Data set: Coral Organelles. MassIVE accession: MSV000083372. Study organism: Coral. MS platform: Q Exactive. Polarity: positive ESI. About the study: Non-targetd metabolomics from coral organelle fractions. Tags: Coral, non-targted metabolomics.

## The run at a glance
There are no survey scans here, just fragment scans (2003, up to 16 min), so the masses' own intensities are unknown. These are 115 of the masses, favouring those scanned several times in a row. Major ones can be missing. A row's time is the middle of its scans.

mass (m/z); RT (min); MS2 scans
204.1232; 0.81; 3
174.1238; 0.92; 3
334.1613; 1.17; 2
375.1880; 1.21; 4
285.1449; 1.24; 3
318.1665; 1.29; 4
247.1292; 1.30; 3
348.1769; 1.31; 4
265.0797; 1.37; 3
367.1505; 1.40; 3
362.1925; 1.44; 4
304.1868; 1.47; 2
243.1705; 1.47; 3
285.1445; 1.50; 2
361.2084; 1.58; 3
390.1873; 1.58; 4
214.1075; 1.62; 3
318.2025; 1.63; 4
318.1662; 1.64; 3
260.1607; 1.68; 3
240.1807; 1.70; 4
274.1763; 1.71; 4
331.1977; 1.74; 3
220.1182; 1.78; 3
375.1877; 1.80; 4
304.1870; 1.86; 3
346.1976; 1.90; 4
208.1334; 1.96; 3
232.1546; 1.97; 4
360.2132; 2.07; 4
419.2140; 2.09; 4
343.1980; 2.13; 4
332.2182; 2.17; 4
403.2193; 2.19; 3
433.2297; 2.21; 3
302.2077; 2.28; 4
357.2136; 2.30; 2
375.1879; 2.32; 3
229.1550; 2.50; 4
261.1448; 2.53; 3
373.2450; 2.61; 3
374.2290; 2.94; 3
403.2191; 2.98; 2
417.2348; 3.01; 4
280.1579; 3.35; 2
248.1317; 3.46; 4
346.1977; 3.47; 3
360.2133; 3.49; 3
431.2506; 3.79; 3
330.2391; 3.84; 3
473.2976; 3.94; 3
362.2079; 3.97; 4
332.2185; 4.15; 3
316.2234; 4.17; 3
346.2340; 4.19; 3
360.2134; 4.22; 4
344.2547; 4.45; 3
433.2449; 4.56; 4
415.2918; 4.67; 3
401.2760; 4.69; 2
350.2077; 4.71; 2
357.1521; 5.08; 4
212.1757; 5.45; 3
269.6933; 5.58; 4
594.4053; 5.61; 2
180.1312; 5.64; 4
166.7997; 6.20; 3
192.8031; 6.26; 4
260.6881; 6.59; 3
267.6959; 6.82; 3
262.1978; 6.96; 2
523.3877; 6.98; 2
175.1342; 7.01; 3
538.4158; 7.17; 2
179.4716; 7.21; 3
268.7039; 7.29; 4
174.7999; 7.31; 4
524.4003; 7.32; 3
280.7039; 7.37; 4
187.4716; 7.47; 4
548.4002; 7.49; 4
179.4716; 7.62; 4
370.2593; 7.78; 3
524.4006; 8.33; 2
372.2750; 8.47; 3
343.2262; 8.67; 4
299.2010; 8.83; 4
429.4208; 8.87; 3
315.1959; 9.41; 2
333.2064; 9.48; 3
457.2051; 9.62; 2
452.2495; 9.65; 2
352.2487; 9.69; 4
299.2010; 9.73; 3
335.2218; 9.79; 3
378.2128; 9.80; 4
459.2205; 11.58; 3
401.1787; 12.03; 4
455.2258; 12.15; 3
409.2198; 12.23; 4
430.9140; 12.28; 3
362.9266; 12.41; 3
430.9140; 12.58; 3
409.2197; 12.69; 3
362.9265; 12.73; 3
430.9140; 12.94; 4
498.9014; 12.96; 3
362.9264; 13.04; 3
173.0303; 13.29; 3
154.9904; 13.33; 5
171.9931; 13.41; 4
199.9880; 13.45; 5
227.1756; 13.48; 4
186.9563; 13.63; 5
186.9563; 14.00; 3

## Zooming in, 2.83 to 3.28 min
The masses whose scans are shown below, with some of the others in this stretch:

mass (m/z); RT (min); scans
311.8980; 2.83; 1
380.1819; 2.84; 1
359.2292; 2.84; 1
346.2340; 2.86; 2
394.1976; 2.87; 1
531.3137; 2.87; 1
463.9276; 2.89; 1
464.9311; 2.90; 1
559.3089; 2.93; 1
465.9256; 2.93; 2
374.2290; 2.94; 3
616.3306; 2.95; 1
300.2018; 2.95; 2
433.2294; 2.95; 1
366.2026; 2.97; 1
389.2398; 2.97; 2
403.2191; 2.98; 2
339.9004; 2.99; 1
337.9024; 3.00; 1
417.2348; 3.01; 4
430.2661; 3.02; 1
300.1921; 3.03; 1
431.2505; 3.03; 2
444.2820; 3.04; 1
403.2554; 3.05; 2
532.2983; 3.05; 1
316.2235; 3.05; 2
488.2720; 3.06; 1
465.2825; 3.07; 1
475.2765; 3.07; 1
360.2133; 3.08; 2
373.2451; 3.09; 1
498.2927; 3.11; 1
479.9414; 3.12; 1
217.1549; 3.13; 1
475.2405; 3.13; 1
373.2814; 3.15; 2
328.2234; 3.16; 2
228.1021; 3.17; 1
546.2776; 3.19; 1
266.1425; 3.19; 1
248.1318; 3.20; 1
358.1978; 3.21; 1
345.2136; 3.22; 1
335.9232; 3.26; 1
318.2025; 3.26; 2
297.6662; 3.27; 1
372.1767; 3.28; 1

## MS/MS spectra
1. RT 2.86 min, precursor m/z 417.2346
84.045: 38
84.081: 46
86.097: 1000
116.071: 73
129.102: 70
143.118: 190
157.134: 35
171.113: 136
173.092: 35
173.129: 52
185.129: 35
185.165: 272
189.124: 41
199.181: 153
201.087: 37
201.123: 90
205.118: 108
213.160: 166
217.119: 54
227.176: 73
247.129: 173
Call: Likely formula C18H32N4O7 ([M+H]+, ion C18H33N4O7+).
Peaks: 84.081: C5H10N+ | 86.097: C5H12N+ | 116.071: C5H10NO2+ | 129.102: C6H13N2O+ | 143.118: C7H15N2O+ | 171.113: C8H15N2O2+ | 173.129: C8H17N2O2+ | 185.165: C10H21N2O+ | 189.124: C8H17N2O3+ | 199.181: C11H23N2O+ | 201.123: C9H17N2O3+ | 205.118: C8H17N2O4+ | 213.160: C11H21N2O2+ | 217.119: C9H17N2O4+ | 227.176: C12H23N2O2+ | 247.129: C10H19N2O5+

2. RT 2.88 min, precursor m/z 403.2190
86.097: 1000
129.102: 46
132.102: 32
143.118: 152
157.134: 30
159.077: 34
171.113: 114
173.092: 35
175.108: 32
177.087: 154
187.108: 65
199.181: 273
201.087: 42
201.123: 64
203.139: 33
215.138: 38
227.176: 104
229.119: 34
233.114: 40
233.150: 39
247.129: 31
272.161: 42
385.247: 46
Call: Likely formula C17H30N4O7 ([M+H]+, ion C17H31N4O7+).
Peaks: 86.097: C5H12N+ | 129.102: C6H13N2O+ | 143.118: C7H15N2O+ | 171.113: C8H15N2O2+ | 177.087: C6H13N2O4+ | 187.108: C8H15N2O3+ | 199.181: C11H23N2O+ | 201.087: C8H13N2O4+ | 201.123: C9H17N2O3+ | 227.176: C12H23N2O2+ | 272.161: C12H22N3O4+

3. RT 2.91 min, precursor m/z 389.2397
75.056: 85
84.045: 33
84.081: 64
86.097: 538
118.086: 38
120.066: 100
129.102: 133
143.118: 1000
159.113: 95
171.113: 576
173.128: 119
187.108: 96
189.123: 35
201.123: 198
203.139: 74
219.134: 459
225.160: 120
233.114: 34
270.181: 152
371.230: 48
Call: Likely formula C17H32N4O6 ([M+H]+, ion C17H33N4O6+).
Peaks: 75.056: C2H7N2O+ | 84.081: C5H10N+ | 86.097: C5H12N+ | 120.066: C4H10NO3+ | 129.102: C6H13N2O+ | 143.118: C7H15N2O+ | 159.113: C7H15N2O2+ | 171.113: C8H15N2O2+ | 173.128: C8H17N2O2+ | 187.108: C8H15N2O3+ | 201.123: C9H17N2O3+ | 203.139: C9H19N2O3+ | 219.134: C9H19N2O4+ | 225.160: C12H21N2O2+ | 270.181: C13H24N3O3+ | 371.230: C17H31N4O5+ loss of H2O

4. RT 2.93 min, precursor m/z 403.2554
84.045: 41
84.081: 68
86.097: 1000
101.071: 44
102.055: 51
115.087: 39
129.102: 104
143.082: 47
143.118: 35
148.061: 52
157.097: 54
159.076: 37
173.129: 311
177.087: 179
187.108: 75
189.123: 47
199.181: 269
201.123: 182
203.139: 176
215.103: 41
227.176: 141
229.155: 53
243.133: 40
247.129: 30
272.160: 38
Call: Ion formula probably C18H35N4O6+.
Peaks: 84.045: C4H6NO+ | 84.081: C5H10N+ | 86.097: C5H12N+ | 101.071: C4H9N2O+ | 102.055: C4H8NO2+ | 129.102: C6H13N2O+ | 143.082: C6H11N2O2+ | 148.061: C5H10NO4+ | 157.097: C7H13N2O2+ | 173.129: C8H17N2O2+ | 177.087: C6H13N2O4+ | 187.108: C8H15N2O3+ | 189.123: C8H17N2O3+ | 199.181: C11H23N2O+ | 201.123: C9H17N2O3+ | 203.139: C9H19N2O3+ | 215.103: C9H15N2O4+ | 227.176: C12H23N2O2+ | 229.155: C11H21N2O3+ | 243.133: C11H19N2O4+

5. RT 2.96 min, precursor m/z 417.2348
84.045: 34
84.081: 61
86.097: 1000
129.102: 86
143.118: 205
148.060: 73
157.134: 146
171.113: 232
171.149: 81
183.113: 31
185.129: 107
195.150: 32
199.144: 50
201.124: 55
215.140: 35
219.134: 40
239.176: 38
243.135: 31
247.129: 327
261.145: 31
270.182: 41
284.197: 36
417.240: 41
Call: Likely formula C18H32N4O7 ([M+H]+, ion C18H33N4O7+).
Peaks: 84.081: C5H10N+ | 86.097: C5H12N+ | 129.102: C6H13N2O+ | 143.118: C7H15N2O+ | 148.060: C5H10NO4+ | 157.134: C8H17N2O+ | 171.113: C8H15N2O2+ | 171.149: C9H19N2O+ | 185.129: C9H17N2O2+ | 199.144: C10H19N2O2+ | 201.124: C9H17N2O3+ | 247.129: C10H19N2O5+ | 270.182: C13H24N3O3+

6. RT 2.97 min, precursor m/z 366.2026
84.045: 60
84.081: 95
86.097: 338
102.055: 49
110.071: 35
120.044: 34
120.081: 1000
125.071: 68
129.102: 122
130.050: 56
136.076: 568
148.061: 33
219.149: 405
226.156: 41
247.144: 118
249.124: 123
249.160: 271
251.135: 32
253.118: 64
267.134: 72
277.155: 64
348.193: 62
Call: Tentatively Leu-Ala-Tyr, CC(C)CC(N)C(=O)NC(C)C(=O)NC(Cc1ccc(O)cc1)C(=O)O or a related isomer (C18H27N3O5, [M+H]+).
Peaks: 84.045: C4H6NO+ | 84.081: C5H10N+ | 86.097: C5H12N+ | 102.055: C4H8NO2+ | 120.081: C8H10N+ | 125.071: C6H9N2O+ | 129.102: C6H13N2O+ | 130.050: C5H8NO3+ | 136.076: C8H10NO+ | 219.149: C13H19N2O+ | 226.156: C11H20N3O2+ | 247.144: C14H19N2O2+ | 249.124: C13H17N2O3+ | 249.160: C14H21N2O2+ | 253.118: C12H17N2O4+ | 267.134: C13H19N2O4+ loss of C5H9NO | 277.155: C15H21N2O3+ loss of C3H7NO2 | 348.193: C18H26N3O4+ loss of H2O

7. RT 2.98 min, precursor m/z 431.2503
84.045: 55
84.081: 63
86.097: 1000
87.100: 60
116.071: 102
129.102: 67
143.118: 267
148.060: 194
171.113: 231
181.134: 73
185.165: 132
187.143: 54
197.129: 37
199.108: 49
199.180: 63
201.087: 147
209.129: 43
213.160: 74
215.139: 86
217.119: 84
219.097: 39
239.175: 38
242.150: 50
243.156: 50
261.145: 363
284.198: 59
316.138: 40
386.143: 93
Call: Likely formula C19H34N4O7 ([M+H]+, ion C19H35N4O7+). Class: Polypeptides.
Peaks: 84.045: C4H6NO+ | 84.081: C5H10N+ | 86.097: C5H12N+ | 116.071: C5H10NO2+ | 129.102: C6H13N2O+ | 143.118: C7H15N2O+ | 148.060: C5H10NO4+ | 171.113: C8H15N2O2+ | 181.134: C10H17N2O+ | 185.165: C10H21N2O+ | 187.143: C9H19N2O2+ | 199.108: C9H15N2O3+ | 199.180: C11H23N2O+ | 201.087: C8H13N2O4+ | 209.129: C11H17N2O2+ | 213.160: C11H21N2O2+ | 215.139: C10H19N2O3+ | 217.119: C9H17N2O4+ | 242.150: C11H20N3O3+ | 261.145: C11H21N2O5+ | 284.198: C14H26N3O3+

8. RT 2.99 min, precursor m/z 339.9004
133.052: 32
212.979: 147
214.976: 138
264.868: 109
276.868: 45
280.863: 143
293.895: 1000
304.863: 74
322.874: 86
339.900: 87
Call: Reads as inorganic or metal-containing ion.

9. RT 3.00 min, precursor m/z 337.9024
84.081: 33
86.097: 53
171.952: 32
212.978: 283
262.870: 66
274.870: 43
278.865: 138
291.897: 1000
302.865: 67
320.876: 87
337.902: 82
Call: Formula C9H9Br2NO3, ion [M+H]+. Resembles 3,5-Dibromo-L-tyrosine (NC(Cc1cc(Br)c(O)c(Br)c1)C(=O)O) but not peak for peak; possibly an isomer.
Peaks: 212.978: C8H8BrNO+• | 278.865: C7H5Br2O2+ loss of C2H5NO | 291.897: C8H8Br2NO+ loss of CH2O2 | 337.902: C9H10Br2NO3+ (precursor)

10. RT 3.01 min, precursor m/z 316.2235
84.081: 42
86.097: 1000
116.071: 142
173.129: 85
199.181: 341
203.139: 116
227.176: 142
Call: Likely formula C15H29N3O4 ([M+H]+, ion C15H30N3O4+).
Peaks: 84.081: C5H10N+ | 86.097: C5H12N+ | 116.071: C5H10NO2+ | 173.129: C8H17N2O2+ | 199.181: C11H23N2O+ | 203.139: C9H19N2O3+ | 227.176: C12H23N2O2+ loss of C3H7NO2

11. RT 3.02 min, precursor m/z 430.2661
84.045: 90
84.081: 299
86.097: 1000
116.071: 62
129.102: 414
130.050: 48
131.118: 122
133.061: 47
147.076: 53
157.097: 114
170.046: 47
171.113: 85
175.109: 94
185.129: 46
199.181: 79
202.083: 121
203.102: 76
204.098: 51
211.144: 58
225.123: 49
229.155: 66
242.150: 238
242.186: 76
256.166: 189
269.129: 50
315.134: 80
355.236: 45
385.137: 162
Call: Ion formula probably C19H36N5O6+. This ion alone may not settle the call.
Peaks: 84.045: C4H6NO+ | 84.081: C5H10N+ | 86.097: C5H12N+ | 116.071: C5H10NO2+ | 129.102: C6H13N2O+ | 130.050: C5H8NO3+ | 131.118: C6H15N2O+ | 133.061: C4H9N2O3+ | 147.076: C5H11N2O3+ | 157.097: C7H13N2O2+ | 171.113: C8H15N2O2+ | 175.109: C7H15N2O3+ | 185.129: C9H17N2O2+ | 199.181: C11H23N2O+ | 202.083: C7H12N3O4+ | 203.102: C8H15N2O4+ | 204.098: C7H14N3O4+ | 211.144: C11H19N2O2+ | 225.123: C11H17N2O3+ | 229.155: C11H21N2O3+ | 242.150: C11H20N3O3+ | 242.186: C12H24N3O2+ | 256.166: C12H22N3O3+ | 269.129: C16H17N2O2+

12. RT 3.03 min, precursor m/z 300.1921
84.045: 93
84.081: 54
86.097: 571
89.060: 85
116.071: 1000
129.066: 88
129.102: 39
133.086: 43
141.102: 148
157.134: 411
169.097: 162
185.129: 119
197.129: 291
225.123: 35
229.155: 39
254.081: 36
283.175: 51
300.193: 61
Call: Likely formula C14H25N3O4 ([M+H]+, ion C14H26N3O4+). Class: Carboxylic acids and derivatives.
Peaks: 84.045: C4H6NO+ | 84.081: C5H10N+ | 86.097: C5H12N+ | 116.071: C5H10NO2+ | 129.066: C5H9N2O2+ | 141.102: C7H13N2O+ | 157.134: C8H17N2O+ | 169.097: C8H13N2O2+ | 185.129: C9H17N2O2+ | 197.129: C10H17N2O2+ | 300.193: C14H26N3O4+ (precursor)
Candidates for C14H25N3O4 [M+H]+, with the chance of each: Ala-Ile-Pro, CCC(C)C(NC(=O)C(C)N)C(=O)N1CCCC1C(=O)O, p=11% | Ala-Leu-Pro, CC(C)CC(NC(=O)C(C)N)C(=O)N1CCCC1C(=O)O, p=9% | none of these, p=80%

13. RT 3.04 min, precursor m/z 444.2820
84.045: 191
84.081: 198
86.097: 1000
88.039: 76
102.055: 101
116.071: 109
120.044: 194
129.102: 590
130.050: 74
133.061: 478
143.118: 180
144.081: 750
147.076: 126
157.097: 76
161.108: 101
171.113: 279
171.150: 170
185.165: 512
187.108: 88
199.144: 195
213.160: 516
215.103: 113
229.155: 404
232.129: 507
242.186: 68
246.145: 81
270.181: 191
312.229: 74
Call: Likely formula C20H37N5O6 ([M+H]+, ion C20H38N5O6+).
Peaks: 84.045: C4H6NO+ | 84.081: C5H10N+ | 86.097: C5H12N+ | 88.039: C3H6NO2+ | 102.055: C4H8NO2+ | 116.071: C5H10NO2+ | 120.044: C7H6NO+ | 129.102: C6H13N2O+ | 130.050: C5H8NO3+ | 133.061: C4H9N2O3+ | 143.118: C7H15N2O+ | 144.081: C10H10N+ | 147.076: C5H11N2O3+ | 157.097: C7H13N2O2+ | 161.108: C10H13N2+ | 171.113: C8H15N2O2+ | 171.150: C9H19N2O+ | 185.165: C10H21N2O+ | 187.108: C8H15N2O3+ | 199.144: C10H19N2O2+ | 213.160: C11H21N2O2+ | 215.103: C9H15N2O4+ | 229.155: C11H21N2O3+ | 232.129: C9H18N3O4+ | 242.186: C12H24N3O2+ | 246.145: C10H20N3O4+ | 270.181: C13H24N3O3+ | 312.229: C16H30N3O3+
Candidates for C20H37N5O6 [M+H]+, with the chance of each: CC(C)CC(NC(=O)C(N)C(C)C)C(=O)NC(C(=O)NC(CC(N)=O)C(=O)O)C(C)C, p=11% | CC(C)CC(N)C(=O)NC(C(=O)NC(C(=O)NC(CC(N)=O)C(=O)O)C(C)C)C(C)C (in silico), p=8% | CCC(C)C(NC(=O)C(NC(=O)C(N)C(C)C)C(C)C)C(=O)NC(CC(N)=O)C(=O)O, p=6% | none of these, p=75%

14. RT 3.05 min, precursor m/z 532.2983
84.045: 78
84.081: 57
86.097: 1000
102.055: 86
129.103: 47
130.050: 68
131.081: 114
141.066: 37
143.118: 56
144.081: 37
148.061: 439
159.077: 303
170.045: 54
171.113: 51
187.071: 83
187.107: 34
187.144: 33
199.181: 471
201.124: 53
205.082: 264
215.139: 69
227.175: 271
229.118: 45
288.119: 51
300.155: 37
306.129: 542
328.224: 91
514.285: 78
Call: Likely formula C23H41N5O9 ([M+H]+, ion C23H42N5O9+).
Peaks: 84.045: C4H6NO+ | 84.081: C5H10N+ | 86.097: C5H12N+ | 102.055: C4H8NO2+ | 129.103: C6H13N2O+ | 130.050: C5H8NO3+ | 131.081: C5H11N2O2+ | 143.118: C7H15N2O+ | 148.061: C5H10NO4+ | 159.077: C6H11N2O3+ | 170.045: C7H8NO4+ | 171.113: C8H15N2O2+ | 187.071: C7H11N2O4+ | 199.181: C11H23N2O+ | 201.124: C9H17N2O3+ | 205.082: C7H13N2O5+ | 215.139: C10H19N2O3+ | 227.175: C12H23N2O2+ | 229.118: C10H17N2O4+ | 288.119: C11H18N3O6+ | 306.129: C11H20N3O7+

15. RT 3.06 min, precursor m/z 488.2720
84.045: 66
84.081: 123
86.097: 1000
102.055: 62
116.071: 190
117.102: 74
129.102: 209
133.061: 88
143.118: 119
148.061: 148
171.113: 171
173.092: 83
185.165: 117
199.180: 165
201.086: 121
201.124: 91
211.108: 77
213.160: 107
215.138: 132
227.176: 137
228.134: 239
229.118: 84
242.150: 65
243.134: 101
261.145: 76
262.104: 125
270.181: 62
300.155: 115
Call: Likely formula C21H37N5O8 ([M+H]+, ion C21H38N5O8+).
Peaks: 84.045: C4H6NO+ | 84.081: C5H10N+ | 86.097: C5H12N+ | 102.055: C4H8NO2+ | 116.071: C5H10NO2+ | 117.102: C5H13N2O+ | 129.102: C6H13N2O+ | 133.061: C4H9N2O3+ | 143.118: C7H15N2O+ | 148.061: C5H10NO4+ | 171.113: C8H15N2O2+ | 173.092: C7H13N2O3+ | 185.165: C10H21N2O+ | 199.180: C11H23N2O+ | 201.086: C6H11N5O3+• | 201.124: C9H17N2O3+ | 211.108: C10H15N2O3+ | 213.160: C11H21N2O2+ | 215.138: C10H19N2O3+ | 227.176: C12H23N2O2+ | 228.134: C10H18N3O3+ | 229.118: C10H17N2O4+ | 242.150: C11H20N3O3+ | 243.134: C11H19N2O4+ | 261.145: C11H21N2O5+ | 262.104: C9H16N3O6+ | 270.181: C13H24N3O3+ | 300.155: C13H22N3O5+

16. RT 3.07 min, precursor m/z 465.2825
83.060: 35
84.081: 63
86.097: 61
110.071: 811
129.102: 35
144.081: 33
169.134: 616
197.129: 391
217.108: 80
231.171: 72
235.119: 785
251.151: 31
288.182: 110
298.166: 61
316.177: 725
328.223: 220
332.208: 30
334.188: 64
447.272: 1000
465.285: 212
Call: Likely formula C22H36N6O5 ([M+H]+, ion C22H37N6O5+).
Peaks: 84.081: C5H10N+ | 86.097: C5H12N+ | 110.071: C5H8N3+ | 169.134: C9H17N2O+ | 197.129: C10H17N2O2+ | 231.171: C11H23N2O3+ | 235.119: C11H15N4O2+ | 288.182: C15H22N5O+ | 298.166: C15H24NO5+ | 316.177: C16H22N5O2+ | 328.223: C16H30N3O4+ | 334.188: C16H24N5O3+ | 447.272: C22H35N6O4+ loss of H2O | 465.285: C22H37N6O5+ (precursor)

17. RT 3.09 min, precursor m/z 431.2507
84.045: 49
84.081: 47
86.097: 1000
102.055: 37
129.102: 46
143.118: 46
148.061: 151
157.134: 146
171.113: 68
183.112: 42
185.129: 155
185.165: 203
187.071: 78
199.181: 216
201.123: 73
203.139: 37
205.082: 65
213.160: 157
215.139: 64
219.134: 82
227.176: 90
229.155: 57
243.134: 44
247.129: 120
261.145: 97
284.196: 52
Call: Likely formula C19H34N4O7 ([M+H]+, ion C19H35N4O7+).
Peaks: 84.045: C4H6NO+ | 84.081: C5H10N+ | 86.097: C5H12N+ | 129.102: C6H13N2O+ | 143.118: C7H15N2O+ | 148.061: C5H10NO4+ | 157.134: C8H17N2O+ | 171.113: C8H15N2O2+ | 183.112: C9H15N2O2+ | 185.129: C9H17N2O2+ | 185.165: C10H21N2O+ | 187.071: C7H11N2O4+ | 199.181: C11H23N2O+ | 201.123: C9H17N2O3+ | 205.082: C7H13N2O5+ | 213.160: C11H21N2O2+ | 215.139: C10H19N2O3+ | 219.134: C9H19N2O4+ | 227.176: C12H23N2O2+ | 229.155: C11H21N2O3+ | 243.134: C11H19N2O4+ | 247.129: C10H19N2O5+ | 261.145: C11H21N2O5+

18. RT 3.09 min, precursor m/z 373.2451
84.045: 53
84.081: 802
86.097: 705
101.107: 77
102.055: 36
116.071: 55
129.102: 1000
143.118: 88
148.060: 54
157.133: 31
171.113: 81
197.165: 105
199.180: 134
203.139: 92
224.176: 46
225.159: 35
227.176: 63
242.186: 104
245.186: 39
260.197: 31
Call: Likely formula C17H32N4O5 ([M+H]+, ion C17H33N4O5+).
Peaks: 84.045: C4H6NO+ | 84.081: C5H10N+ | 86.097: C5H12N+ | 101.107: C5H13N2+ | 116.071: C5H10NO2+ | 129.102: C6H13N2O+ | 143.118: C7H15N2O+ | 148.060: C5H10NO4+ | 171.113: C8H15N2O2+ | 197.165: C11H21N2O+ | 199.180: C11H23N2O+ | 203.139: C9H19N2O3+ | 224.176: C12H22N3O+ | 227.176: C12H23N2O2+ | 242.186: C12H24N3O2+

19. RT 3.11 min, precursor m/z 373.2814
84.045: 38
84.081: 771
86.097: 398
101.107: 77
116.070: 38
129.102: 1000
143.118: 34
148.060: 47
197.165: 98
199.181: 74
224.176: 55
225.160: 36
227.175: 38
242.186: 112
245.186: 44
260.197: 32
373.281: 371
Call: Tentatively Leu-Lys-Leu, CC(C)CC(N)C(=O)NC(CCCCN)C(=O)NC(CC(C)C)C(=O)O or a related isomer (C18H36N4O4, [M+H]+).
Peaks: 84.081: C5H10N+ | 86.097: C5H12N+ | 101.107: C5H13N2+ | 129.102: C6H13N2O+ | 148.060: C5H10NO4+ | 197.165: C11H21N2O+ | 199.181: C11H23N2O+ | 224.176: C12H22N3O+ | 242.186: C12H24N3O2+ | 245.186: C12H25N2O3+ | 373.281: C18H37N4O4+ (precursor)

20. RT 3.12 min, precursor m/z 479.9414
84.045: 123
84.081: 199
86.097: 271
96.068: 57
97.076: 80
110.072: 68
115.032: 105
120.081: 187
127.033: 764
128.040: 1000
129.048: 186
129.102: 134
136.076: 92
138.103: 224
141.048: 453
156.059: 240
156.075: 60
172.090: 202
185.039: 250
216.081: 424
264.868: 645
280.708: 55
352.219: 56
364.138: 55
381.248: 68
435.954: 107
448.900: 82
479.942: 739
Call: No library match. No formula scored well. By mass alone: 138.103 C7H12N3+, 136.076 C8H10NO+, 129.102 C6H13N2O+, 120.081 C8H10N+, 97.076 C5H9N2+, 86.097 C5H12N+, 84.081 C5H10N+, 84.045 C4H6NO+. Commonly read as 120.081 (phenylalanine immonium), 86.097 (leucine or isoleucine immonium), 84.081 (lysine or pipecolate immonium), though other structures fit.

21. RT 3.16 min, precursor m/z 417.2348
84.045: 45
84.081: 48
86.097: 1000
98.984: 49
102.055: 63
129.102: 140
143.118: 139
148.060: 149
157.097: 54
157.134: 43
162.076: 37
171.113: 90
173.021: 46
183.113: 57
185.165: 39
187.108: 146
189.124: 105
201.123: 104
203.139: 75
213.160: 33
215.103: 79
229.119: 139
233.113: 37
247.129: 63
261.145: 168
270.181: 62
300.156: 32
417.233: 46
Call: Likely formula C18H32N4O7 ([M+H]+, ion C18H33N4O7+).
Peaks: 84.045: C4H6NO+ | 84.081: C5H10N+ | 86.097: C5H12N+ | 102.055: C4H8NO2+ | 129.102: C6H13N2O+ | 143.118: C7H15N2O+ | 148.060: C5H10NO4+ | 157.097: C7H13N2O2+ | 157.134: C8H17N2O+ | 171.113: C8H15N2O2+ | 183.113: C9H15N2O2+ | 187.108: C8H15N2O3+ | 189.124: C8H17N2O3+ | 201.123: C9H17N2O3+ | 203.139: C9H19N2O3+ | 215.103: C9H15N2O4+ | 229.119: C10H17N2O4+ | 247.129: C10H19N2O5+ | 261.145: C11H21N2O5+ | 270.181: C13H24N3O3+ | 417.233: C18H33N4O7+ (precursor)

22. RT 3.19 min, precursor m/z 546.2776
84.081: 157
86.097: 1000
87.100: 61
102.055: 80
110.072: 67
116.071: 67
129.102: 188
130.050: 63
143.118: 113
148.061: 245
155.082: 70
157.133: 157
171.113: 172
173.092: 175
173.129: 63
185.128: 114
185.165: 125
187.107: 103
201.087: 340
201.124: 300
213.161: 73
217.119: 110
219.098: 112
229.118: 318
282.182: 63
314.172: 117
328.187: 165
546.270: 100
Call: Ion formula probably C23H40N5O10+.
Peaks: 84.081: C5H10N+ | 86.097: C5H12N+ | 102.055: C4H8NO2+ | 110.072: C5H8N3+ | 116.071: C5H10NO2+ | 129.102: C6H13N2O+ | 130.050: C5H8NO3+ | 143.118: C7H15N2O+ | 148.061: C5H10NO4+ | 155.082: C7H11N2O2+ | 157.133: C8H17N2O+ | 171.113: C8H15N2O2+ | 173.092: C7H13N2O3+ | 173.129: C8H17N2O2+ | 185.128: C9H17N2O2+ | 185.165: C10H21N2O+ | 187.107: C8H15N2O3+ | 201.087: C8H13N2O4+ | 201.124: C9H17N2O3+ | 213.161: C11H21N2O2+ | 217.119: C9H17N2O4+ | 219.098: C8H15N2O5+ | 229.118: C10H17N2O4+ | 282.182: C14H24N3O3+ | 314.172: C14H24N3O5+ | 328.187: C15H26N3O5+

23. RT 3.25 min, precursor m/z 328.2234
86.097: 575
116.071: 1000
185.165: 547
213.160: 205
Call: Likely formula C16H29N3O4 ([M+H]+, ion C16H30N3O4+). Class: Carboxylic acids and derivatives.
Peaks: 86.097: C5H12N+ | 116.071: C5H10NO2+ | 185.165: C10H21N2O+ | 213.160: C11H21N2O2+
Candidates for C16H29N3O4 [M+H]+, with the chance of each: Ile-Val-Pro, CCC(C)C(N)C(=O)NC(C(=O)N1CCCC1C(=O)O)C(C)C, p=10% | Val-Ile-Pro, CCC(C)C(NC(=O)C(N)C(C)C)C(=O)N1CCCC1C(=O)O, p=8% | Leu-Val-Pro, CC(C)CC(N)C(=O)NC(C(=O)N1CCCC1C(=O)O)C(C)C, p=6% | Val-Leu-Pro, CC(C)CC(NC(=O)C(N)C(C)C)C(=O)N1CCCC1C(=O)O, p=4% | none of these, p=72%

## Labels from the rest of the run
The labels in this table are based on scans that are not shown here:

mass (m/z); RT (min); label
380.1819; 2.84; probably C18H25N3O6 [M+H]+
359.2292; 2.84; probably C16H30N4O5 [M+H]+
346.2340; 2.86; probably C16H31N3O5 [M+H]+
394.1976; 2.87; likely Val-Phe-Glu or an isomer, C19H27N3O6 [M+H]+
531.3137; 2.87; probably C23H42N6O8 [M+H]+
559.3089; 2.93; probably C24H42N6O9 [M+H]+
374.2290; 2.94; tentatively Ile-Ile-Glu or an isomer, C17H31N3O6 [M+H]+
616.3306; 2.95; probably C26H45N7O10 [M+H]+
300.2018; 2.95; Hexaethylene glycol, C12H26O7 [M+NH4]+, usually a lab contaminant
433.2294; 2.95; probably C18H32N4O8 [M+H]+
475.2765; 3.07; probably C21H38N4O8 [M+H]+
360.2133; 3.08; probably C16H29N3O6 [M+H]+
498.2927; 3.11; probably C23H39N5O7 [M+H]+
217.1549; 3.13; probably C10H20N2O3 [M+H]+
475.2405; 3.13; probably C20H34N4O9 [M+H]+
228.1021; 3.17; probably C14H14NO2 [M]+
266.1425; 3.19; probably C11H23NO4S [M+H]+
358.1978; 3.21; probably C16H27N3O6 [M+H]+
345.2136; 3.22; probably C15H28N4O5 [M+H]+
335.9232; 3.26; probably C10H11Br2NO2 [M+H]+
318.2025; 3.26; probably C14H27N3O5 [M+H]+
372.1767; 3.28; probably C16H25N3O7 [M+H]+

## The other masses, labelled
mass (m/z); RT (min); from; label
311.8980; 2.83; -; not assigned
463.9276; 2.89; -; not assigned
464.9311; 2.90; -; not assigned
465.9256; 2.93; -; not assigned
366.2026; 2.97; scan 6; tentatively Leu-Ala-Tyr or an isomer, C18H27N3O5 [M+H]+
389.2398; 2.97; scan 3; probably C17H32N4O6 [M+H]+
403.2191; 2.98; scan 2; probably C17H30N4O7 [M+H]+
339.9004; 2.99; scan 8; probably an inorganic or metal-containing ion
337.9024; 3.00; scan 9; tentatively 3,5-Dibromo-L-tyrosine or an isomer, C9H9Br2NO3 [M+H]+
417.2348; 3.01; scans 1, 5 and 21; probably C18H32N4O7 [M+H]+
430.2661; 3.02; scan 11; tentatively C19H36N5O6+
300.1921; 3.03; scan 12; probably C14H25N3O4 [M+H]+
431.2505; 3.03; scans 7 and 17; probably C19H34N4O7 [M+H]+
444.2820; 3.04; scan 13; probably C20H37N5O6 [M+H]+
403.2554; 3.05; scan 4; tentatively C18H35N4O6+
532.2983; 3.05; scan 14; probably C23H41N5O9 [M+H]+
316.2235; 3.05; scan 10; probably C15H29N3O4 [M+H]+
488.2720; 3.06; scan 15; probably C21H37N5O8 [M+H]+
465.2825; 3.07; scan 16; probably C22H36N6O5 [M+H]+
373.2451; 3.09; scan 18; probably C17H32N4O5 [M+H]+
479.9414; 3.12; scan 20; not assigned
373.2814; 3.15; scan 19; tentatively Leu-Lys-Leu or an isomer, C18H36N4O4 [M+H]+
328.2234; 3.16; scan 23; probably C16H29N3O4 [M+H]+
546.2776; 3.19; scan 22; tentatively C23H40N5O10+
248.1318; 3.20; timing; probably [M+H-H2O]+ of the molecule that gives 266.1425 (C11H23NO4S)
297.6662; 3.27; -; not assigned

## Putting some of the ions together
- At 3.19 min, 2 masses probably come from one molecule, C11H23NO4S: 266.1425 [M+H]+ and 248.1318 [M+H-H2O]+.